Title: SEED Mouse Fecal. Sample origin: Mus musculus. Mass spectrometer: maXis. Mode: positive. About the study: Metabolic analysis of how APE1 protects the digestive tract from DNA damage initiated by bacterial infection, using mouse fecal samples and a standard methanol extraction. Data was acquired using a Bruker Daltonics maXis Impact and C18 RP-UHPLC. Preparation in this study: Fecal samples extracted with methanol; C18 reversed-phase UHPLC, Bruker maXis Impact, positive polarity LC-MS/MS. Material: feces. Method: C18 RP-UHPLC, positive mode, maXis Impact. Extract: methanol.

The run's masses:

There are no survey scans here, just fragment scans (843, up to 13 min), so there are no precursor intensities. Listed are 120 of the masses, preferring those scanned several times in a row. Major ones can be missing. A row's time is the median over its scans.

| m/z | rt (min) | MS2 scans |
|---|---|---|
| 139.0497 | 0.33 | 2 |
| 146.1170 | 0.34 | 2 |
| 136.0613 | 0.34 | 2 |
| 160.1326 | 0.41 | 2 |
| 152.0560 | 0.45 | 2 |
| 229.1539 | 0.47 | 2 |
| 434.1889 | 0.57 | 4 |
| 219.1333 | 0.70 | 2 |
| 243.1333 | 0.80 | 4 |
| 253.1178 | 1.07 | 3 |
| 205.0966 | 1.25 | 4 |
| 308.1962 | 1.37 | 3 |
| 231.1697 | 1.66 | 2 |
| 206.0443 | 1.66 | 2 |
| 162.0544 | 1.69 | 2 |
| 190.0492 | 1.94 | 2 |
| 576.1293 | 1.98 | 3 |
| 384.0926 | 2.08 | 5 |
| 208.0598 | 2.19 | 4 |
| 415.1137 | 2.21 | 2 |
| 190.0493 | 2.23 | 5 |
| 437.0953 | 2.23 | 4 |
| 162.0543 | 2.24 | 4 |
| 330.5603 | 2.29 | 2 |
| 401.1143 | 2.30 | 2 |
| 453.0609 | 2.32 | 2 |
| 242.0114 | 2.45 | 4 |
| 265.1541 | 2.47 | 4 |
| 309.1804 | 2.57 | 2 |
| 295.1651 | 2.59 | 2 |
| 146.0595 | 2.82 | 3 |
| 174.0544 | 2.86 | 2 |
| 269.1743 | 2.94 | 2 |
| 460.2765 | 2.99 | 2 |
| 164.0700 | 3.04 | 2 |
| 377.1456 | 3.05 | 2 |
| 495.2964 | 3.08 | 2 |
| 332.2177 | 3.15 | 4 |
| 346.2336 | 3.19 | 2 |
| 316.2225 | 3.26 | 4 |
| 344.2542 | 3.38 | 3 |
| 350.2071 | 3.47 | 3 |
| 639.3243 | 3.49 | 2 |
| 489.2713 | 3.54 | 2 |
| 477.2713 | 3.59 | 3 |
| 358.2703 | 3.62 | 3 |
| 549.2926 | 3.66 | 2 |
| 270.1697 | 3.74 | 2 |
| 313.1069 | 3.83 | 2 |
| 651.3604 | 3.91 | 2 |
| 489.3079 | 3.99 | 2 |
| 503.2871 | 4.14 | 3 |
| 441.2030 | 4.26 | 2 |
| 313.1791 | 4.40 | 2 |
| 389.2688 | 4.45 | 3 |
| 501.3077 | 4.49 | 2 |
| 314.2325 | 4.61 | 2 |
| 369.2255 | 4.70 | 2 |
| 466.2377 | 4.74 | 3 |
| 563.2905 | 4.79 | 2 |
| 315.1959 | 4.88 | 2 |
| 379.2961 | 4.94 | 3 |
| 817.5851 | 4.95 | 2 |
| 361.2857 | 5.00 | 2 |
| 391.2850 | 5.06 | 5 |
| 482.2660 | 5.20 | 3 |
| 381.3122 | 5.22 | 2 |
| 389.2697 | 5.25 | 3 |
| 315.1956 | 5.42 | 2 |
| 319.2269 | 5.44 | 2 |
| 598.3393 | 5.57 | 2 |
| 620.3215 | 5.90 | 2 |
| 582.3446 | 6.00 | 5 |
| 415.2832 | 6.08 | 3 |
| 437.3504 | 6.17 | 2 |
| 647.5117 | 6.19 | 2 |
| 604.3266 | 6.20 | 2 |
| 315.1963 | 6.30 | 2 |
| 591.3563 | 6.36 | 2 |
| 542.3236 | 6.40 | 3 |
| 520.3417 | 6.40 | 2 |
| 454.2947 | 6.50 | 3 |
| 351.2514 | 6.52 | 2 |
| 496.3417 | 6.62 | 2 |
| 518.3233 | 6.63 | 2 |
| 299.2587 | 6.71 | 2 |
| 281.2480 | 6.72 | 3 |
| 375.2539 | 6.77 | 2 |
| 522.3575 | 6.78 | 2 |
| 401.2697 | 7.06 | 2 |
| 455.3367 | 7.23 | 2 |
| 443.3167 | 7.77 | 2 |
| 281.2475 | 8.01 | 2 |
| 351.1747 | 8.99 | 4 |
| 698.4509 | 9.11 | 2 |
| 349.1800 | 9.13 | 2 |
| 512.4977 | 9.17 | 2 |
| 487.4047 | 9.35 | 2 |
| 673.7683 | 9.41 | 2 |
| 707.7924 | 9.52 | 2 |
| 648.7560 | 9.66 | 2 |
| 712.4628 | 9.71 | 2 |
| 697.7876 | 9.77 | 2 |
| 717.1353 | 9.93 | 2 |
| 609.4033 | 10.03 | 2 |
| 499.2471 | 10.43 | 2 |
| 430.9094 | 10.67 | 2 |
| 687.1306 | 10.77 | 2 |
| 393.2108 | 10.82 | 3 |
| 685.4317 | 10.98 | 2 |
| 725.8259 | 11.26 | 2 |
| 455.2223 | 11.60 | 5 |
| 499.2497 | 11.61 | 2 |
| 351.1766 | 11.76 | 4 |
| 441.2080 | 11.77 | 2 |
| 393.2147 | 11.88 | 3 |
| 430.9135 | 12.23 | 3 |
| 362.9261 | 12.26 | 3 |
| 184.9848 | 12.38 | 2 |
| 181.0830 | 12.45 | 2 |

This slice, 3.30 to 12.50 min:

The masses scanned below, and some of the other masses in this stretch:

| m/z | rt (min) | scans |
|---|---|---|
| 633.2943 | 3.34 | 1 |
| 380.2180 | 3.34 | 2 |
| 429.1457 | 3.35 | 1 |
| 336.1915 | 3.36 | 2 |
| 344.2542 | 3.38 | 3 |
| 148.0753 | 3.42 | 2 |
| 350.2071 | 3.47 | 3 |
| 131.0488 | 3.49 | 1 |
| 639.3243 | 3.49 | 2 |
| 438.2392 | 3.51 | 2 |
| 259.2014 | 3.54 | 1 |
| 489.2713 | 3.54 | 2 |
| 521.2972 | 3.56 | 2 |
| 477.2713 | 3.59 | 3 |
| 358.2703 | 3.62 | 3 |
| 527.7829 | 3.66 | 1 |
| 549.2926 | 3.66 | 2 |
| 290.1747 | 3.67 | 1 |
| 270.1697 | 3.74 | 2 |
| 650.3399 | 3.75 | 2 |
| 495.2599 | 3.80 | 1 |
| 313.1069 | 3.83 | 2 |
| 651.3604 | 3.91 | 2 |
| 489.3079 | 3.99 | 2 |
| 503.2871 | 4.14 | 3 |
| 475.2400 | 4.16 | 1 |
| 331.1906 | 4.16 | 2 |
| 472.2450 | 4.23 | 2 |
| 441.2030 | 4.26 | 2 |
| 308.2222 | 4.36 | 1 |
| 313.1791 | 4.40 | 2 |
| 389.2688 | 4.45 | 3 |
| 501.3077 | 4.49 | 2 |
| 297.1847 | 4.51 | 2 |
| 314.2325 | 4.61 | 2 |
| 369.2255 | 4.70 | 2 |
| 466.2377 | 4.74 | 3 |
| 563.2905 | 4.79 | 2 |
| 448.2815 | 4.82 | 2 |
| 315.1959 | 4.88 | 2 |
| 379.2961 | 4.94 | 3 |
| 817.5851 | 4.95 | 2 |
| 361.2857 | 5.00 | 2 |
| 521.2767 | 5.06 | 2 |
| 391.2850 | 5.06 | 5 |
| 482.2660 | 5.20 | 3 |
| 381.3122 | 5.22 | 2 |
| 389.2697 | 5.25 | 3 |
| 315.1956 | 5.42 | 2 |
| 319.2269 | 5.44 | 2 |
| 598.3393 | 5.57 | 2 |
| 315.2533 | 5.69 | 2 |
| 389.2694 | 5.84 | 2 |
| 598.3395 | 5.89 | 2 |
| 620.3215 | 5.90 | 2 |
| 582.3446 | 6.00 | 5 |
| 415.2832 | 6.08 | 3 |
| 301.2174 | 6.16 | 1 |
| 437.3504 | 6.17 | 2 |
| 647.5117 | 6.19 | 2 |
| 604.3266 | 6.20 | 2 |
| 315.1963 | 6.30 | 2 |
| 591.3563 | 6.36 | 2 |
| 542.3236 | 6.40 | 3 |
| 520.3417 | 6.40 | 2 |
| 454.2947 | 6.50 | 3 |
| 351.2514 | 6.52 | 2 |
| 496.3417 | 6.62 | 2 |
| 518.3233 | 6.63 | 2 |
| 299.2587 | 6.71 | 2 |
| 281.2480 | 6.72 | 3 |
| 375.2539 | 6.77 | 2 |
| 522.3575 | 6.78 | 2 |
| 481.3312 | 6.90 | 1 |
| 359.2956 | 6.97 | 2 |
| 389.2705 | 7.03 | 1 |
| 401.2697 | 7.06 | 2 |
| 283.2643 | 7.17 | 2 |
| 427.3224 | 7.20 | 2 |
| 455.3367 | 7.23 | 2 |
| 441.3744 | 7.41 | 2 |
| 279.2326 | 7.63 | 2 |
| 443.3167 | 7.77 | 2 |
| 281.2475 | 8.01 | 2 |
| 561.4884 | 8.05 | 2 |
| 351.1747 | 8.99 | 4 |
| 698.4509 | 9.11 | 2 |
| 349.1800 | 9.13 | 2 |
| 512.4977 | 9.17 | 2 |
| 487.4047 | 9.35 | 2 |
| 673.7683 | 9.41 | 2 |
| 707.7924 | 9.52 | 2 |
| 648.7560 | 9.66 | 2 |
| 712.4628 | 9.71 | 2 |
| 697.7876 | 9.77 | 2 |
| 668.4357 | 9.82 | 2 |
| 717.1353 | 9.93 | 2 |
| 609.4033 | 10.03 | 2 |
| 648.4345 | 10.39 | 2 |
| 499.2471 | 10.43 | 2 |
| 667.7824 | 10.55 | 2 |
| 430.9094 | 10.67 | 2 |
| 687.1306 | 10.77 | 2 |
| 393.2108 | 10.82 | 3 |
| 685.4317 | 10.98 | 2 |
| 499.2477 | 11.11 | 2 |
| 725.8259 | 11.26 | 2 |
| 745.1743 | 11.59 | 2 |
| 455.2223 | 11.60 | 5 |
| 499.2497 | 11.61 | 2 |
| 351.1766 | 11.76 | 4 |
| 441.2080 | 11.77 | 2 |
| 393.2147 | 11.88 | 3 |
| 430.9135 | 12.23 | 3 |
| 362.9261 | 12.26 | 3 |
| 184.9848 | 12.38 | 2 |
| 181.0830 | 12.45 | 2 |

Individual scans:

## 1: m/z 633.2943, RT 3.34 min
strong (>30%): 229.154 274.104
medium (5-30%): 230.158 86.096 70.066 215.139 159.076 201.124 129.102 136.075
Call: Fragments with one fitting formula: 86.096 C5H12N+, 70.066 C4H8N+. Formula: undetermined. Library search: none.

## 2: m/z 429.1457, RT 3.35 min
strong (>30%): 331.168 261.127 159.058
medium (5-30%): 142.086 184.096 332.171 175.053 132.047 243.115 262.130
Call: Ion C15H30N2O8PS+, likely [M+H]+ of C15H29N2O8PS; structure open. Confidence 0.97. Likely class: Carboxylic acids and derivatives.
Peak formulas, by exact mass: m/z 132.047 C5H10NOS+ | m/z 142.086 C7H12NO2+ | m/z 184.096 C9H14NO3+ | m/z 331.168 C15H27N2O4S+ (H3PO4 lost)
Chance of each structure for C15H29N2O8PS [M+H]+: 0.47 butanoyl-4'-phosphopantetheine, CCCC(=O)SCCNC(=O)CCNC(=O)C(O)C(C)(C)COP(=O)(O)O | 0.53 other

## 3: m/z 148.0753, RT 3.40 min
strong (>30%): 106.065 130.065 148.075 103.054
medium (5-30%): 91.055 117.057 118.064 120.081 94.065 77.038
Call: Composition C9H10NO+; not identified further. Confidence 1.00.
Peak formulas, by exact mass: m/z 77.038 C6H5+ (C3H5NO lost) | m/z 91.055 C7H7+ (C2H3NO lost) | m/z 94.065 C6H8N+ (C3H2O lost) | m/z 103.054 C8H7+ (CH3NO lost) | m/z 106.065 C7H8N+ (C2H2O lost) | m/z 118.064 C8H8N+ (CH2O lost) | m/z 120.081 C8H10N+ (CO lost) | m/z 130.065 C9H8N+ (H2O lost) | m/z 148.075 C9H10NO+ precursor

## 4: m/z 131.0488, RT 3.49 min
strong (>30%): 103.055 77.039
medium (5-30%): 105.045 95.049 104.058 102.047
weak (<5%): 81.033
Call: Composition C9H7O+; not identified further. Confidence 1.00.
Peak formulas, by exact mass: m/z 77.039 C6H5+ (C3H2O lost) | m/z 81.033 C5H5O+ (C4H2 lost) | m/z 103.055 C8H7+ (CO lost)

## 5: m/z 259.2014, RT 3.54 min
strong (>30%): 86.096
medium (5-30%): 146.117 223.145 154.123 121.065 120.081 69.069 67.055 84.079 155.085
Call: Ion C13H27N2O3+, likely [M+H]+ of C13H26N2O3; structure open. Confidence 0.94. Likely class: Carboxylic acids and derivatives.
Peak formulas, by exact mass: m/z 67.055 C5H7+ | m/z 69.069 C5H9+ | m/z 86.096 C5H12N+ | m/z 120.081 C8H10N+ | m/z 121.065 C8H9O+ | m/z 146.117 C7H16NO2+ | m/z 154.123 C9H16NO+

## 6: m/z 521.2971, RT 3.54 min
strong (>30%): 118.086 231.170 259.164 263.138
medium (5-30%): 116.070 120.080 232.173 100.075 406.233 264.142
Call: Ion C26H41N4O7+, likely [M+H]+ of C26H40N4O7; structure open. Confidence 0.96. Likely class: Carboxylic acids and derivatives.
Peak formulas, by exact mass: m/z 100.075 C5H10NO+ | m/z 116.070 C5H10NO2+ | m/z 118.086 C5H12NO2+ | m/z 120.080 C8H10N+ | m/z 231.170 C11H23N2O3+ | m/z 259.164 C12H23N2O4+ | m/z 263.138 C14H19N2O3+ | m/z 406.233 C21H32N3O5+

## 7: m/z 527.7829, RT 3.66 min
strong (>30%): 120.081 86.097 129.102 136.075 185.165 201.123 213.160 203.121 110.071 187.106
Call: Fragments with one fitting formula: 120.081 C8H10N+, 86.097 C5H12N+. Formula: undetermined. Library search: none.

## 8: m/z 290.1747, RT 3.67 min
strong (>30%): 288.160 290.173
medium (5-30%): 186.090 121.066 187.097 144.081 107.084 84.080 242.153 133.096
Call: Tentative formulas, best first: C17H24NO3+, score 0.78. Top candidate: [M+H]+ of C17H23NO3. Assuming C17H24NO3+: assigned ions: 242.153 C16H20NO+, 186.090 C12H12NO+, 144.081 C10H10N+, 121.066 C8H9O+, 107.084 C8H11+, 84.080 C5H10N+. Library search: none.

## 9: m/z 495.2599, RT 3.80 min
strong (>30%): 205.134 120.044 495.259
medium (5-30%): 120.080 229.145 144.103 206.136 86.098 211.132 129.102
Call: Fragments with one fitting formula: 86.098 C5H12N+. Formula: undetermined. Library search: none.

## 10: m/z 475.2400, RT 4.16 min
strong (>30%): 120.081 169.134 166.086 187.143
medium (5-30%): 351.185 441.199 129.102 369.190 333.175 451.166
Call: Fragments with one fitting formula: 120.081 C8H10N+. Formula: undetermined. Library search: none.

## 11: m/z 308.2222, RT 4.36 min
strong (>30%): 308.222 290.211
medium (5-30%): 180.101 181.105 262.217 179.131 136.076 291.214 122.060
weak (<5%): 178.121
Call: Ion C18H30NO3+, likely [M+H]+ of C18H29NO3; structure open. Confidence 0.96.
Peak formulas, by exact mass: m/z 122.060 C7H8NO+ | m/z 136.076 C8H10NO+ | m/z 178.121 C11H16NO+ | m/z 180.101 C10H14NO2+ | m/z 262.217 C17H28NO+ (CH2O2 lost) | m/z 290.211 C18H28NO2+ (H2O lost) | m/z 308.222 C18H30NO3+ precursor

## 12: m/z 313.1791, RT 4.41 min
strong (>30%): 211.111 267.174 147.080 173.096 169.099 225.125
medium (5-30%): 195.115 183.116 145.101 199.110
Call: Level 3: related to the [M+H-H2O]+ ion of 9-hydroxy-1,4a-dimethyl-7-propan-2-yl-2,3,4,9,10,10a-hexahydrophenanthrene-1-carboxylic acid, CC(C)c1ccc2c(c1)C(O)CC1C(C)(C(=O)O)CCCC21C, with +O -H2 (+13.9793 Da). That gives C20H25O3+. The scaffold is a hypothesis.
Peak formulas, by exact mass: m/z 145.101 C11H13+ | m/z 147.080 C10H11O+ | m/z 173.096 C12H13O+ | m/z 183.116 C14H15+ | m/z 195.115 C15H15+ | m/z 199.110 C14H15O+ | m/z 211.111 C15H15O+ | m/z 225.125 C16H17O+ (C4H8O2 lost) | m/z 267.174 C19H23O+ (CH2O2 lost)

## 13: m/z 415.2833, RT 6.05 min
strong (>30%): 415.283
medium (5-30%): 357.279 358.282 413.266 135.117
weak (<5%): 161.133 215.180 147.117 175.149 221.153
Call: [M+Na]+, C24H40O4, C1CC2(C)C(CCC3C2CC(O)C2(C)C(C(C)CCC(=O)O)CCC32)CC1O, Deoxycholic acid [level 2] The isomer ChenoDeoxyCholic acid (CC(CCC(=O)O)C1CCC2C3C(O)CC4CC(O)CCC4(C)C3CCC12C) fits about as well. Belongs to Lipids and lipid-like molecules > Steroids and steroid derivatives.
Peak formulas, by exact mass: m/z 135.117 C10H15+ | m/z 147.117 C11H15+ | m/z 161.133 C12H17+ | m/z 175.149 C13H19+ | m/z 215.180 C16H23+ | m/z 221.153 C14H21O2+ | m/z 415.283 C24H40NaO4+ precursor

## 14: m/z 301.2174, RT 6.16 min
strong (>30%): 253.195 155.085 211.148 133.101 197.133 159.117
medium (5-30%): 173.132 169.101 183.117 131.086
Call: Composition C20H29O2+; not identified further. Confidence 1.00.
Peak formulas, by exact mass: m/z 131.086 C10H11+ | m/z 133.101 C10H13+ | m/z 155.085 C12H11+ | m/z 159.117 C12H15+ | m/z 169.101 C13H13+ | m/z 173.132 C13H17+ | m/z 183.117 C14H15+ | m/z 197.133 C15H17+ | m/z 211.148 C16H19+ (C4H10O2 lost) | m/z 253.195 C19H25+ (CH4O2 lost)

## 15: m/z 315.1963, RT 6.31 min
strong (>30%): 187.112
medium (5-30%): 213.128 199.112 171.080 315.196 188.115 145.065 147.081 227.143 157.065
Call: [M+H]+, C20H26O3, CC(C)c1ccc2c(c1)C(=O)CC1C(C)(C(=O)O)CCCC21C, 1,4a-dimethyl-9-oxo-7-propan-2-yl-3,4,10,10a-tetrahydro-2H-phenanthrene-1-carboxylic acid [level 2]. (Lipids and lipid-like molecules / Prenol lipids).
Peak formulas, by exact mass: m/z 145.065 C10H9O+ | m/z 147.081 C10H11O+ | m/z 157.065 C11H9O+ | m/z 171.080 C12H11O+ | m/z 187.112 C13H15O+ | m/z 199.112 C14H15O+ | m/z 213.128 C15H17O+ | m/z 227.143 C16H19O+ (C4H8O2 lost) | m/z 315.196 C20H27O3+ precursor

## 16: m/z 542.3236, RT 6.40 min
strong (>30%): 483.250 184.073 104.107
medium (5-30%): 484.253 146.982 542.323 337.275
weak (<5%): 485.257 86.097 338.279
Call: Ion C26H50NNaO7P+, likely [M+Na]+ of C26H50NO7P; structure open. Confidence 0.99. Likely class: Glycerophospholipids.
Peak formulas, by exact mass: m/z 86.097 C5H12N+ | m/z 104.107 C5H14NO+ | m/z 146.982 C2H5NaO4P+ | m/z 337.275 C21H37O3+ | m/z 483.250 C23H41NaO7P+ (C3H9N lost) | m/z 542.323 C26H50NNaO7P+ precursor

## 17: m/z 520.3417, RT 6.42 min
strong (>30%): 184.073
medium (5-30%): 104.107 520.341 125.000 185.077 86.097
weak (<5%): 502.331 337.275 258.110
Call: Elutes with scan 16, and the two masses fit one molecule, C26H50NO7P, as [M+Na]+ there and [M+H]+ here. lysophosphatidylcholine; LPC 18:2; C26H50NO7P; [M+H]+. Double-bond position and branching are not determined.
Peak formulas, by exact mass: m/z 86.097 C5H12N+ | m/z 104.107 C5H14NO+ | m/z 125.000 C2H6O4P+ | m/z 184.073 C5H15NO4P+ | m/z 502.331 C26H49NO6P+ (H2O lost) | m/z 520.341 C26H51NO7P+ precursor

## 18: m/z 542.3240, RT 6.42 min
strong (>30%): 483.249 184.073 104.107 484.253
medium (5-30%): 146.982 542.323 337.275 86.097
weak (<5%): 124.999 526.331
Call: Comes out with scan 17, and the two masses fit one molecule, C26H50NO7P, as [M+H]+ there and [M+Na]+ here. So this ion is probably C26H50NNaO7P+.
Peak formulas, by exact mass: m/z 86.097 C5H12N+ | m/z 104.107 C5H14NO+ | m/z 146.982 C2H5NaO4P+ | m/z 337.275 C21H37O3+ | m/z 483.249 C23H41NaO7P+ (C3H9N lost) | m/z 542.323 C26H50NNaO7P+ precursor

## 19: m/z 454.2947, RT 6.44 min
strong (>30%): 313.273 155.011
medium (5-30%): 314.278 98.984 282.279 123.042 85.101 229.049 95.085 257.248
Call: Fragments are those of a lysophosphatidylethanolamine. Mass fits LPE 16:0, C21H44NO7P, as [M+H]+. Branching and the place of the chain on the backbone are not determined.
Peak formulas, by exact mass: m/z 85.101 C6H13+ | m/z 95.085 C7H11+ | m/z 98.984 H4O4P+ | m/z 257.248 C16H33O2+ | m/z 282.279 C18H36NO+ | m/z 313.273 C19H37O3+

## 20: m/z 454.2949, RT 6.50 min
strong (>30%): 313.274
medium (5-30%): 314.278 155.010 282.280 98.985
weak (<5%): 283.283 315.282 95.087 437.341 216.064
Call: Level 3: LPE 16:0 | C21H44NO7P | [M+H]+.
Peak formulas, by exact mass: m/z 98.985 H4O4P+ | m/z 155.010 C3H8O5P+ | m/z 282.280 C18H36NO+ | m/z 313.274 C19H37O3+

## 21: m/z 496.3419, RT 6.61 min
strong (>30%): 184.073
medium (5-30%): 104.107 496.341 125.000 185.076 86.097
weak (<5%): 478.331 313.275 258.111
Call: Level 3: LPC 16:0 | C24H50NO7P | [M+H]+.
Peak formulas, by exact mass: m/z 86.097 C5H12N+ | m/z 104.107 C5H14NO+ | m/z 125.000 C2H6O4P+ | m/z 184.073 C5H15NO4P+ | m/z 313.275 C19H37O3+ | m/z 478.331 C24H49NO6P+ (H2O lost) | m/z 496.341 C24H51NO7P+ precursor

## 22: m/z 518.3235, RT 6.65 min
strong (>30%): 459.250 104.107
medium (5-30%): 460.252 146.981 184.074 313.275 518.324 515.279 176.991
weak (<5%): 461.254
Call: Elutes with scan 21, and together they fit one molecule, C24H50NO7P, as [M+H]+ there and [M+Na]+ here. [M+Na]+ of C24H50NO7P. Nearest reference: LPC 16:0; the fit is partial. Class: lysophosphatidylcholine.
Peak formulas, by exact mass: m/z 104.107 C5H14NO+ | m/z 146.981 C2H5NaO4P+ | m/z 176.991 C3H7NaO5P+ | m/z 313.275 C19H37O3+ | m/z 459.250 C21H41NaO7P+ (C3H9N lost) | m/z 518.324 C24H50NNaO7P+ precursor

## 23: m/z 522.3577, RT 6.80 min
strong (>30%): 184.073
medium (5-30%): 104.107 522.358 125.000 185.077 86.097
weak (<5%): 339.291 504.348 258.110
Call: lysophosphatidylcholine; LPC 18:1; C26H52NO7P; [M+H]+.
Peak formulas, by exact mass: m/z 86.097 C5H12N+ | m/z 104.107 C5H14NO+ | m/z 125.000 C2H6O4P+ | m/z 184.073 C5H15NO4P+ | m/z 522.358 C26H53NO7P+ precursor

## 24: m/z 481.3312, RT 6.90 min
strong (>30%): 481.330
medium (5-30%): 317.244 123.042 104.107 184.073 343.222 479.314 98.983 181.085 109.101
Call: Fragments with one fitting formula: 109.101 C8H13+, 104.107 C5H14NO+. Formula: undetermined. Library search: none.

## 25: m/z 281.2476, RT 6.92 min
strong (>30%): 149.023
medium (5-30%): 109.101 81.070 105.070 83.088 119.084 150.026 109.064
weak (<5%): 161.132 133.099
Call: Tentative composition C18H33O2+. A better scan would help confirm this. Much of the strong signal is not assigned to this ion.

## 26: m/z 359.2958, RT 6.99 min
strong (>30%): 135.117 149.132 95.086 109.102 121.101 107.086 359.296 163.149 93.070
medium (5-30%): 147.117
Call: Composition C24H39O2+; not identified further. Confidence 1.00. Likely class: Steroids and steroid derivatives.
Peak formulas, by exact mass: m/z 93.070 C7H9+ | m/z 95.086 C7H11+ | m/z 107.086 C8H11+ | m/z 109.102 C8H13+ | m/z 121.101 C9H13+ | m/z 135.117 C10H15+ | m/z 147.117 C11H15+ | m/z 149.132 C11H17+ | m/z 163.149 C12H19+ | m/z 359.296 C24H39O2+ precursor

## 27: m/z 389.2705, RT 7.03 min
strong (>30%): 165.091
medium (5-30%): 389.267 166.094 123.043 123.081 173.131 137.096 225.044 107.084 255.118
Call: Tentative composition C24H37O4+. Confidence 0.67.
Peak formulas, by exact mass: m/z 107.084 C8H11+ | m/z 123.043 C7H7O2+ | m/z 123.081 C8H11O+ | m/z 137.096 C9H13O+ | m/z 165.091 C10H13O2+ | m/z 173.131 C13H17+ | m/z 389.267 C24H37O4+ precursor

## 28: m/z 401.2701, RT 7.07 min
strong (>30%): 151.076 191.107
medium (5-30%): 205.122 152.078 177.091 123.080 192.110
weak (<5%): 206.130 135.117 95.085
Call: [M+H]+ of C25H36O4; best candidate, uncertain: 11'-carboxy-gamma-tocotrienol, CC(=CCCC1(C)CCc2cc(O)c(C)c(C)c2O1)CCC=C(C)CCC(=O)O. Confidence 0.57.
Peak formulas, by exact mass: m/z 123.080 C8H11O+ | m/z 151.076 C9H11O2+ | m/z 177.091 C11H13O2+ | m/z 191.107 C12H15O2+ | m/z 205.122 C13H17O2+
Chance of each structure for C25H36O4 [M+H]+: 0.57 11'-carboxy-gamma-tocotrienol, CC(=CCCC1(C)CCc2cc(O)c(C)c(C)c2O1)CCC=C(C)CCC(=O)O | 0.43 other

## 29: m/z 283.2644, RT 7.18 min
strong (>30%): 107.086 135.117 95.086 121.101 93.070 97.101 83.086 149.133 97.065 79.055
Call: Ion C18H35O2+, likely [M+H]+ of C18H34O2; structure open. Confidence 0.85. Likely class: Fatty Acyls.
Peak formulas, by exact mass: m/z 79.055 C6H7+ | m/z 83.086 C6H11+ | m/z 93.070 C7H9+ | m/z 95.086 C7H11+ | m/z 97.065 C6H9O+ | m/z 97.101 C7H13+ | m/z 107.086 C8H11+ | m/z 121.101 C9H13+ | m/z 135.117 C10H15+ | m/z 149.133 C11H17+

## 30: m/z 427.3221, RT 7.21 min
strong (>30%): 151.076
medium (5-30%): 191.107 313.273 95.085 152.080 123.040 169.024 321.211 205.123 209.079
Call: Tentative composition C28H43O3+. Confidence 0.79.
Peak formulas, by exact mass: m/z 95.085 C7H11+ | m/z 151.076 C9H11O2+ | m/z 191.107 C12H15O2+ | m/z 205.123 C13H17O2+ | m/z 313.273 C19H37O3+

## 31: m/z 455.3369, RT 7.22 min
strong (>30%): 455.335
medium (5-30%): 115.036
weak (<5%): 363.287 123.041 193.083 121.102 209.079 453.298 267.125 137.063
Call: Tentative composition C24H48NaO6+. A better scan would help confirm this. Confidence 0.65.
Peak formulas, by exact mass: m/z 115.036 C3H8NaO3+ | m/z 121.102 C9H13+ | m/z 123.041 C5H8NaO2+ | m/z 455.335 C24H48NaO6+ precursor

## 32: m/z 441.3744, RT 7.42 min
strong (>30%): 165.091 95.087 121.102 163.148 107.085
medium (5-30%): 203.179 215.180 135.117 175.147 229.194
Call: [M+H]+ of C30H48O2, probably Soyaspongenol C, CC1(C)C=CC2(C)CCC3(C)C(=CCC4C5(C)CCC(O)C(C)(CO)C5CCC43C)C2C1. Confidence 0.74. Likely class: Prenol lipids.
Peak formulas, by exact mass: m/z 95.087 C7H11+ | m/z 107.085 C8H11+ | m/z 121.102 C9H13+ | m/z 135.117 C10H15+ | m/z 163.148 C12H19+ | m/z 165.091 C10H13O2+ | m/z 175.147 C13H19+ | m/z 203.179 C15H23+ | m/z 215.180 C16H23+ | m/z 229.194 C17H25+
Chance of each structure for C30H48O2 [M+H]+: 0.74 Soyaspongenol C, CC1(C)C=CC2(C)CCC3(C)C(=CCC4C5(C)CCC(O)C(C)(CO)C5CCC43C)C2C1 | 0.05 allobetulone, CC1(C)CCC23CCC4(C)C(CCC5C6(C)CCC(=O)C(C)(C)C6CCC54C)C2C1OC3 | 0.04 betulone, C=C(C)C1CCC2(CO)CCC3(C)C(CCC4C5(C)CCC(=O)C(C)(C)C5CCC43C)C12 | 0.17 other

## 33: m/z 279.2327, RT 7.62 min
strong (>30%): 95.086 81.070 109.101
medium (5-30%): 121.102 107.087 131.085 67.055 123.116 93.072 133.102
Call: Probably FA 18:3, C18H30O2, as [M+H]+. Confidence 0.81.
Peak formulas, by exact mass: m/z 67.055 C5H7+ | m/z 81.070 C6H9+ | m/z 95.086 C7H11+ | m/z 109.101 C8H13+ | m/z 121.102 C9H13+ | m/z 123.116 C9H15+ | m/z 131.085 C10H11+ | m/z 133.102 C10H13+

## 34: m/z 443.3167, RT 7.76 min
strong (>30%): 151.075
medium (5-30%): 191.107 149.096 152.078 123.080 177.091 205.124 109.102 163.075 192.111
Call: Tentatively CC(=CCCC1(C)CCc2c(C)c(O)cc(C)c2O1)CCC=C(C)CCCC(C)C(=O)O or a related isomer (C28H42O4, [M+H]+). Confidence 0.52. Likely class: Prenol lipids.
Peak formulas, by exact mass: m/z 109.102 C8H13+ | m/z 123.080 C8H11O+ | m/z 149.096 C10H13O+ | m/z 151.075 C9H11O2+ | m/z 163.075 C10H11O2+ | m/z 177.091 C11H13O2+ | m/z 191.107 C12H15O2+ | m/z 205.124 C13H17O2+
Chance of each structure for C28H42O4 [M+H]+: 0.08 CC(=CCCC1(C)CCc2c(C)c(O)cc(C)c2O1)CCC=C(C)CCCC(C)C(=O)O | 0.08 COc1cc(C)c2c(c1)CCC(C)(CCC=C(C)CCC=C(C)CCCC(C)C(=O)O)O2 | 0.07 CC(=CCCC1(C)CCc2cc(O)c(C)c(C)c2O1)CCC=C(C)CCCC(C)C(=O)O (in silico) | 0.04 COC(=O)C(C)CCCC(C)=CCCC(C)=CCCC1(C)CCc2cc(O)cc(C)c2O1 | 0.73 other

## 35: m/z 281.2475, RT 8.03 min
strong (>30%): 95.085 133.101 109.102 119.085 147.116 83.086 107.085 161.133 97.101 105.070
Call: Composition C18H33O2+; not identified further. Confidence 1.00. Likely class: Fatty Acyls.
Peak formulas, by exact mass: m/z 83.086 C6H11+ | m/z 95.085 C7H11+ | m/z 97.101 C7H13+ | m/z 105.070 C8H9+ | m/z 107.085 C8H11+ | m/z 109.102 C8H13+ | m/z 119.085 C9H11+ | m/z 133.101 C10H13+ | m/z 147.116 C11H15+

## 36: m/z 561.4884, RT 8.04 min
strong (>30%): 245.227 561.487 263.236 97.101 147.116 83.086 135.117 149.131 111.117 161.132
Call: Composition C36H65O4+; not identified further. Confidence 1.00. Likely class: Fatty Acyls.
Peak formulas, by exact mass: m/z 83.086 C6H11+ | m/z 97.101 C7H13+ | m/z 111.117 C8H15+ | m/z 135.117 C10H15+ | m/z 147.116 C11H15+ | m/z 149.131 C11H17+ | m/z 161.132 C12H17+ | m/z 245.227 C18H29+ | m/z 263.236 C18H31O+ | m/z 561.487 C36H65O4+ precursor

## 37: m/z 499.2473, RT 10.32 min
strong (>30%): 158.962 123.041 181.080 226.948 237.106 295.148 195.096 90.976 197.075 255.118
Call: Tentative composition C23H40NaO10+. A better scan would help confirm this. Much of the strong signal is not assigned to this ion.

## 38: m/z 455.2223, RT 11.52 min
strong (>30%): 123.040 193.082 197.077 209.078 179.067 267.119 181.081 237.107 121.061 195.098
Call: Ion C21H36NaO9+, likely [M+Na]+ of C21H36O9; structure open. A better scan would help confirm this. Confidence 0.71.
Peak formulas, by exact mass: m/z 121.061 C6H10NaO+ | m/z 123.040 C5H8NaO2+ | m/z 179.067 C8H12NaO3+ | m/z 193.082 C9H14NaO3+ | m/z 195.098 C9H16NaO3+ | m/z 197.077 C8H14NaO4+ | m/z 209.078 C9H14NaO4+ | m/z 237.107 C11H18NaO4+ | m/z 267.119 C12H20NaO5+

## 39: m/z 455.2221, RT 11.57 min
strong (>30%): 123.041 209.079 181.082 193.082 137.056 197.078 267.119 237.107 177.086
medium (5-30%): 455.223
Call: Tentative composition C21H36NaO9+. A better scan would help confirm this. Confidence 0.75.
Peak formulas, by exact mass: m/z 123.041 C5H8NaO2+ | m/z 137.056 C6H10NaO2+ | m/z 181.082 C8H14NaO3+ | m/z 193.082 C9H14NaO3+ | m/z 197.078 C8H14NaO4+ | m/z 267.119 C12H20NaO5+ | m/z 455.223 C21H36NaO9+ precursor

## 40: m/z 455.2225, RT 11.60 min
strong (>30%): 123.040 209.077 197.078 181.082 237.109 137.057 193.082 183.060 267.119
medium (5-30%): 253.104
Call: Tentative composition C21H36NaO9+. A better scan would help confirm this. Confidence 0.68.
Peak formulas, by exact mass: m/z 123.040 C5H8NaO2+ | m/z 137.057 C6H10NaO2+ | m/z 181.082 C8H14NaO3+ | m/z 193.082 C9H14NaO3+ | m/z 197.078 C8H14NaO4+ | m/z 209.077 C9H14NaO4+ | m/z 237.109 C11H18NaO4+ | m/z 253.104 C11H18NaO5+ | m/z 267.119 C12H20NaO5+

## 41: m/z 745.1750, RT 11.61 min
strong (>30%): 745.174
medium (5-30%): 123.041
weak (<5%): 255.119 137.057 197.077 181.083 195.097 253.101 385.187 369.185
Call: Tentative formulas, best first: C36H34NaO16+, score 0.11. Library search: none.

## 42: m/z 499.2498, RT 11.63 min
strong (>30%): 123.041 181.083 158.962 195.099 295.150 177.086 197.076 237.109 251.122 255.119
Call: Tentative composition C23H40NaO10+. Confidence 0.75.
Peak formulas, by exact mass: m/z 123.041 C5H8NaO2+ | m/z 181.083 C8H14NaO3+ | m/z 195.099 C9H16NaO3+ | m/z 237.109 C11H18NaO4+ | m/z 295.150 C14H24NaO5+

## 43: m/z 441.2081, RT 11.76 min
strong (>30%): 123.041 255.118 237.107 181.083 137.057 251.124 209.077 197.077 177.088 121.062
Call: Tentative composition C20H34NaO9+. A better scan would help confirm this. Confidence 0.68.
Peak formulas, by exact mass: m/z 121.062 C6H10NaO+ | m/z 123.041 C5H8NaO2+ | m/z 137.057 C6H10NaO2+ | m/z 177.088 C9H14NaO2+ | m/z 181.083 C8H14NaO3+ | m/z 197.077 C8H14NaO4+ | m/z 209.077 C9H14NaO4+ | m/z 251.124 C12H20NaO4+ | m/z 255.118 C11H20NaO5+

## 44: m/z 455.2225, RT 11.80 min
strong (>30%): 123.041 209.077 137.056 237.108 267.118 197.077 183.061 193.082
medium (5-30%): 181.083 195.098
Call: Ion C21H36NaO9+, likely [M+Na]+ of C21H36O9; structure open. A better scan would help confirm this. Confidence 0.72.
Peak formulas, by exact mass: m/z 123.041 C5H8NaO2+ | m/z 137.056 C6H10NaO2+ | m/z 181.083 C8H14NaO3+ | m/z 193.082 C9H14NaO3+ | m/z 195.098 C9H16NaO3+ | m/z 197.077 C8H14NaO4+ | m/z 209.077 C9H14NaO4+ | m/z 237.108 C11H18NaO4+ | m/z 267.118 C12H20NaO5+

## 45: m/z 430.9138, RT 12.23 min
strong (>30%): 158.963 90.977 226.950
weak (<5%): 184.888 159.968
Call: Reads as salt cluster ion. Confidence 0.80.

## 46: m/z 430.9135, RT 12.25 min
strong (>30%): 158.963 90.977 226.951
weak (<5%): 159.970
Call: Reads as salt cluster ion. Confidence 0.80.

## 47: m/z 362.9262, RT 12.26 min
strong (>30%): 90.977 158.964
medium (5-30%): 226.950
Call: Reads as salt cluster ion. Confidence 0.80.

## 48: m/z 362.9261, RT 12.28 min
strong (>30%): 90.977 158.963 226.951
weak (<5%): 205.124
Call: Reads as salt cluster ion. Confidence 0.80.

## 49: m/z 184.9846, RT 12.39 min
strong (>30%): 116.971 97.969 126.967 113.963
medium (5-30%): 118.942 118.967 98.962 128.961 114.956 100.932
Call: Reads as inorganic or metal-containing ion. Confidence 0.80.

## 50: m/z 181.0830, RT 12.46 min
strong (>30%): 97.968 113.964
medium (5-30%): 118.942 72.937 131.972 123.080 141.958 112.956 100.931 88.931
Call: Reads as inorganic or metal-containing ion. Confidence 0.80.

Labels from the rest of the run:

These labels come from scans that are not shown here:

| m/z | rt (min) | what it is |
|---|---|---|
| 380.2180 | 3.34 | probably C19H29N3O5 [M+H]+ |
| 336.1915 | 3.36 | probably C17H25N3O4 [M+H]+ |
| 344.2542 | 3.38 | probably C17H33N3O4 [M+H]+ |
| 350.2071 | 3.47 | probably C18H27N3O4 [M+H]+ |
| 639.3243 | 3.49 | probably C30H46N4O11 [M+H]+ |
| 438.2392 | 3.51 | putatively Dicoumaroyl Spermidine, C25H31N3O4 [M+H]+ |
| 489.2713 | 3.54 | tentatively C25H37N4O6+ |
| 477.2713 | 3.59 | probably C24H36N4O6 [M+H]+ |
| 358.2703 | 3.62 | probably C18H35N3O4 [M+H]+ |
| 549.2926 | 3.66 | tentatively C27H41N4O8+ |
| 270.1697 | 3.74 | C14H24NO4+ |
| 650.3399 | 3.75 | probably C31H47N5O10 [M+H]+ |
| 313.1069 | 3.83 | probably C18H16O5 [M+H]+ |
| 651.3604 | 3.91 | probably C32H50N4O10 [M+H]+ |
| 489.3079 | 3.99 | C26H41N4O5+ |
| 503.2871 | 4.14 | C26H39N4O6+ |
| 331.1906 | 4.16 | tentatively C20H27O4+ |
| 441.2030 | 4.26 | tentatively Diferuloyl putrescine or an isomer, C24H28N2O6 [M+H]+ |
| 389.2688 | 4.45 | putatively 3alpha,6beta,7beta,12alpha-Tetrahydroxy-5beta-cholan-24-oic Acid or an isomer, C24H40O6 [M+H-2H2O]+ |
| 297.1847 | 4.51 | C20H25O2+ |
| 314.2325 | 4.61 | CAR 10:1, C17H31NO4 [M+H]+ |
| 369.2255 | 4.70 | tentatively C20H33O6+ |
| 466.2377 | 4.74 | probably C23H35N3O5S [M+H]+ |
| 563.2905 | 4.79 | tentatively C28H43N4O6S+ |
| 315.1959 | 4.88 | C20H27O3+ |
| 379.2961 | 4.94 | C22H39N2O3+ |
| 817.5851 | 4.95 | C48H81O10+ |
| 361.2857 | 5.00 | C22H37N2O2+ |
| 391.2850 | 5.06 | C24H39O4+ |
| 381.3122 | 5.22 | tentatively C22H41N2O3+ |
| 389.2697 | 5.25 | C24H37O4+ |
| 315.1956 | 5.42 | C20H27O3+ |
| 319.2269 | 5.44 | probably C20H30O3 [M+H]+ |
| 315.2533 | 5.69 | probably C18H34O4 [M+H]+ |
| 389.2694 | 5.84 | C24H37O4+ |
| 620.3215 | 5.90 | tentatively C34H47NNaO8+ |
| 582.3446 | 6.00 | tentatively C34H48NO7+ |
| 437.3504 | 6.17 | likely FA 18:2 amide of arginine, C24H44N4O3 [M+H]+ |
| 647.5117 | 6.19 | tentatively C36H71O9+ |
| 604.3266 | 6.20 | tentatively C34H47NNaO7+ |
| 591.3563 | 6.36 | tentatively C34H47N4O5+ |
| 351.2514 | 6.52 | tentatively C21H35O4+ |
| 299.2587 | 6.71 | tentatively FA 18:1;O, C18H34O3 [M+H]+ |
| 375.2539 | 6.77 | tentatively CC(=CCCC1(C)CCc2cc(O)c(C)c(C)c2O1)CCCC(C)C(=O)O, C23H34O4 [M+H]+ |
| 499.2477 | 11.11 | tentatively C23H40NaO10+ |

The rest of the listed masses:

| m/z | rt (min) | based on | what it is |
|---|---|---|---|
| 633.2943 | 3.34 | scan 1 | unlabelled |
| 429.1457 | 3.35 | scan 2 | probably C15H29N2O8PS [M+H]+ |
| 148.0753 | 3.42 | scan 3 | C9H10NO+ |
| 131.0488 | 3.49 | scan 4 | C9H7O+ |
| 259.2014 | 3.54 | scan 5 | probably C13H26N2O3 [M+H]+ |
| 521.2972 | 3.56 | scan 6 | probably C26H40N4O7 [M+H]+ |
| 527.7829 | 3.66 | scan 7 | unlabelled |
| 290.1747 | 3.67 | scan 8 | unlabelled |
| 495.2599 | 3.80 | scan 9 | unlabelled |
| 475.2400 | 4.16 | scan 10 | unlabelled |
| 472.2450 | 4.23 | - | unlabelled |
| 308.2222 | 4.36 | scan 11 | probably C18H29NO3 [M+H]+ |
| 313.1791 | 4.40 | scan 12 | C20H25O3+ |
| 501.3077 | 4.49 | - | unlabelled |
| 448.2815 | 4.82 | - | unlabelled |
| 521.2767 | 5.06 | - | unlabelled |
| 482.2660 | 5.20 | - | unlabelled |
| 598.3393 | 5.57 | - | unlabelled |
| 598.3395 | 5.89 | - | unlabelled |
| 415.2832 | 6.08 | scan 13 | putatively Deoxycholic acid or an isomer, C24H40O4 [M+Na]+ |
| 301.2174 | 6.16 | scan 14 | C20H29O2+ |
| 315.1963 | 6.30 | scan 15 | putatively 1,4a-dimethyl-9-oxo-7-propan-2-yl-3,4,10,10a-tetrahydro-2H-phenanthrene-1-carboxylic acid, C20H26O3 [M+H]+ |
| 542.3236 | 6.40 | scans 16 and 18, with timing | probably [M+Na]+ of the molecule that gives 520.3417 (LPC 18:2) |
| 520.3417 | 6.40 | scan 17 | LPC 18:2, C26H50NO7P [M+H]+ |
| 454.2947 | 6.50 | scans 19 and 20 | LPE 16:0, C21H44NO7P [M+H]+ |
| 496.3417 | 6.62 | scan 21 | LPC 16:0, C24H50NO7P [M+H]+ |
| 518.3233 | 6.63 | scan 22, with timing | probably [M+Na]+ of the molecule that gives 496.3417 (LPC 16:0) |
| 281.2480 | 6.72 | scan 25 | tentatively C18H33O2+ (the spectrum may be mixed) |
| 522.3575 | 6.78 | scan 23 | LPC 18:1, C26H52NO7P [M+H]+ |
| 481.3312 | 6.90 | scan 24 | unlabelled |
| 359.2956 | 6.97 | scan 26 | C24H39O2+ |
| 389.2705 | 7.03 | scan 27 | tentatively C24H37O4+ |
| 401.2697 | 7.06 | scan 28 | tentatively 11'-carboxy-gamma-tocotrienol, C25H36O4 [M+H]+ |
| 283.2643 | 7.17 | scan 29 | probably C18H34O2 [M+H]+ |
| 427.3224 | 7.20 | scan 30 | tentatively C28H43O3+ |
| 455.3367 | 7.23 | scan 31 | tentatively C24H48NaO6+ |
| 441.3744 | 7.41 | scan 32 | likely Soyaspongenol C, C30H48O2 [M+H]+ |
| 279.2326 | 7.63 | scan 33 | likely FA 18:3, C18H30O2 [M+H]+ |
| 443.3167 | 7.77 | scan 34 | tentatively CC(=CCCC1(C)CCc2c(C)c(O)cc(C)c2O1)CCC=C(C)CCCC(C)C(=O)O or an isomer, C28H42O4 [M+H]+ |
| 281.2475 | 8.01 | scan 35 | C18H33O2+ |
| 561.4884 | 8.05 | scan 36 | C36H65O4+ |
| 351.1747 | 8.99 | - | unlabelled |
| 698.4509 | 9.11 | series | likely an ethoxylated polymer, one of a series 44.026 Da apart in neutral mass |
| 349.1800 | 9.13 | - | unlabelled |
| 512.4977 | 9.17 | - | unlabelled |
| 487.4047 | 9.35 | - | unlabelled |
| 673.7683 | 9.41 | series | likely an ethoxylated polymer, one of a series 44.026 Da apart in neutral mass |
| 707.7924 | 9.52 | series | likely an ethoxylated polymer, one of a series 44.026 Da apart in neutral mass |
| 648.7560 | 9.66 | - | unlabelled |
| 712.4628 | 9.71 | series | likely an ethoxylated polymer, one of a series 44.026 Da apart in neutral mass |
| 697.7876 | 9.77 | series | likely an ethoxylated polymer, one of a series 44.026 Da apart in neutral mass |
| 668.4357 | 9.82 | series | likely an ethoxylated polymer, one of a series 44.026 Da apart in neutral mass |
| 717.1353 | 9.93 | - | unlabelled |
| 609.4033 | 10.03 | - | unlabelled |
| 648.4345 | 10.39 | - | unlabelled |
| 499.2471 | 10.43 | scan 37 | tentatively C23H40NaO10+ (the spectrum may be mixed) |
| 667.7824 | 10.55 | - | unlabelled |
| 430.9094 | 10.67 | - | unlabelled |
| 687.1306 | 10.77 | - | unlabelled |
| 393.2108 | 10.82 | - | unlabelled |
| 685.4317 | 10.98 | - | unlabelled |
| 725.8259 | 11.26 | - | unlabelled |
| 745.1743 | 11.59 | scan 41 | unlabelled |
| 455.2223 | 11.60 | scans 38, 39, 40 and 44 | probably C21H36O9 [M+Na]+ |
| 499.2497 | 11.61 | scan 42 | tentatively C23H40NaO10+ |
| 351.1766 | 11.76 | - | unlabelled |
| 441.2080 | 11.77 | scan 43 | tentatively C20H34NaO9+ |
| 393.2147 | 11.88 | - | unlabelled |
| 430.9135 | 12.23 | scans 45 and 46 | probably a salt cluster ion |
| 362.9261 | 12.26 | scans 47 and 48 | probably a salt cluster ion |
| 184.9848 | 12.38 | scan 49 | probably an inorganic or metal-containing ion |
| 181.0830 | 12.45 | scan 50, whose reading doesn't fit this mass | unlabelled |

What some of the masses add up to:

- At 6.40 min, 2 masses probably come from one molecule, LPC 18:2 (C26H50NO7P): 520.3417 [M+H]+ and 542.3236 [M+Na]+.
- At 6.62 min, 2 masses probably come from one molecule, LPC 16:0 (C24H50NO7P): 496.3417 [M+H]+ and 518.3233 [M+Na]+.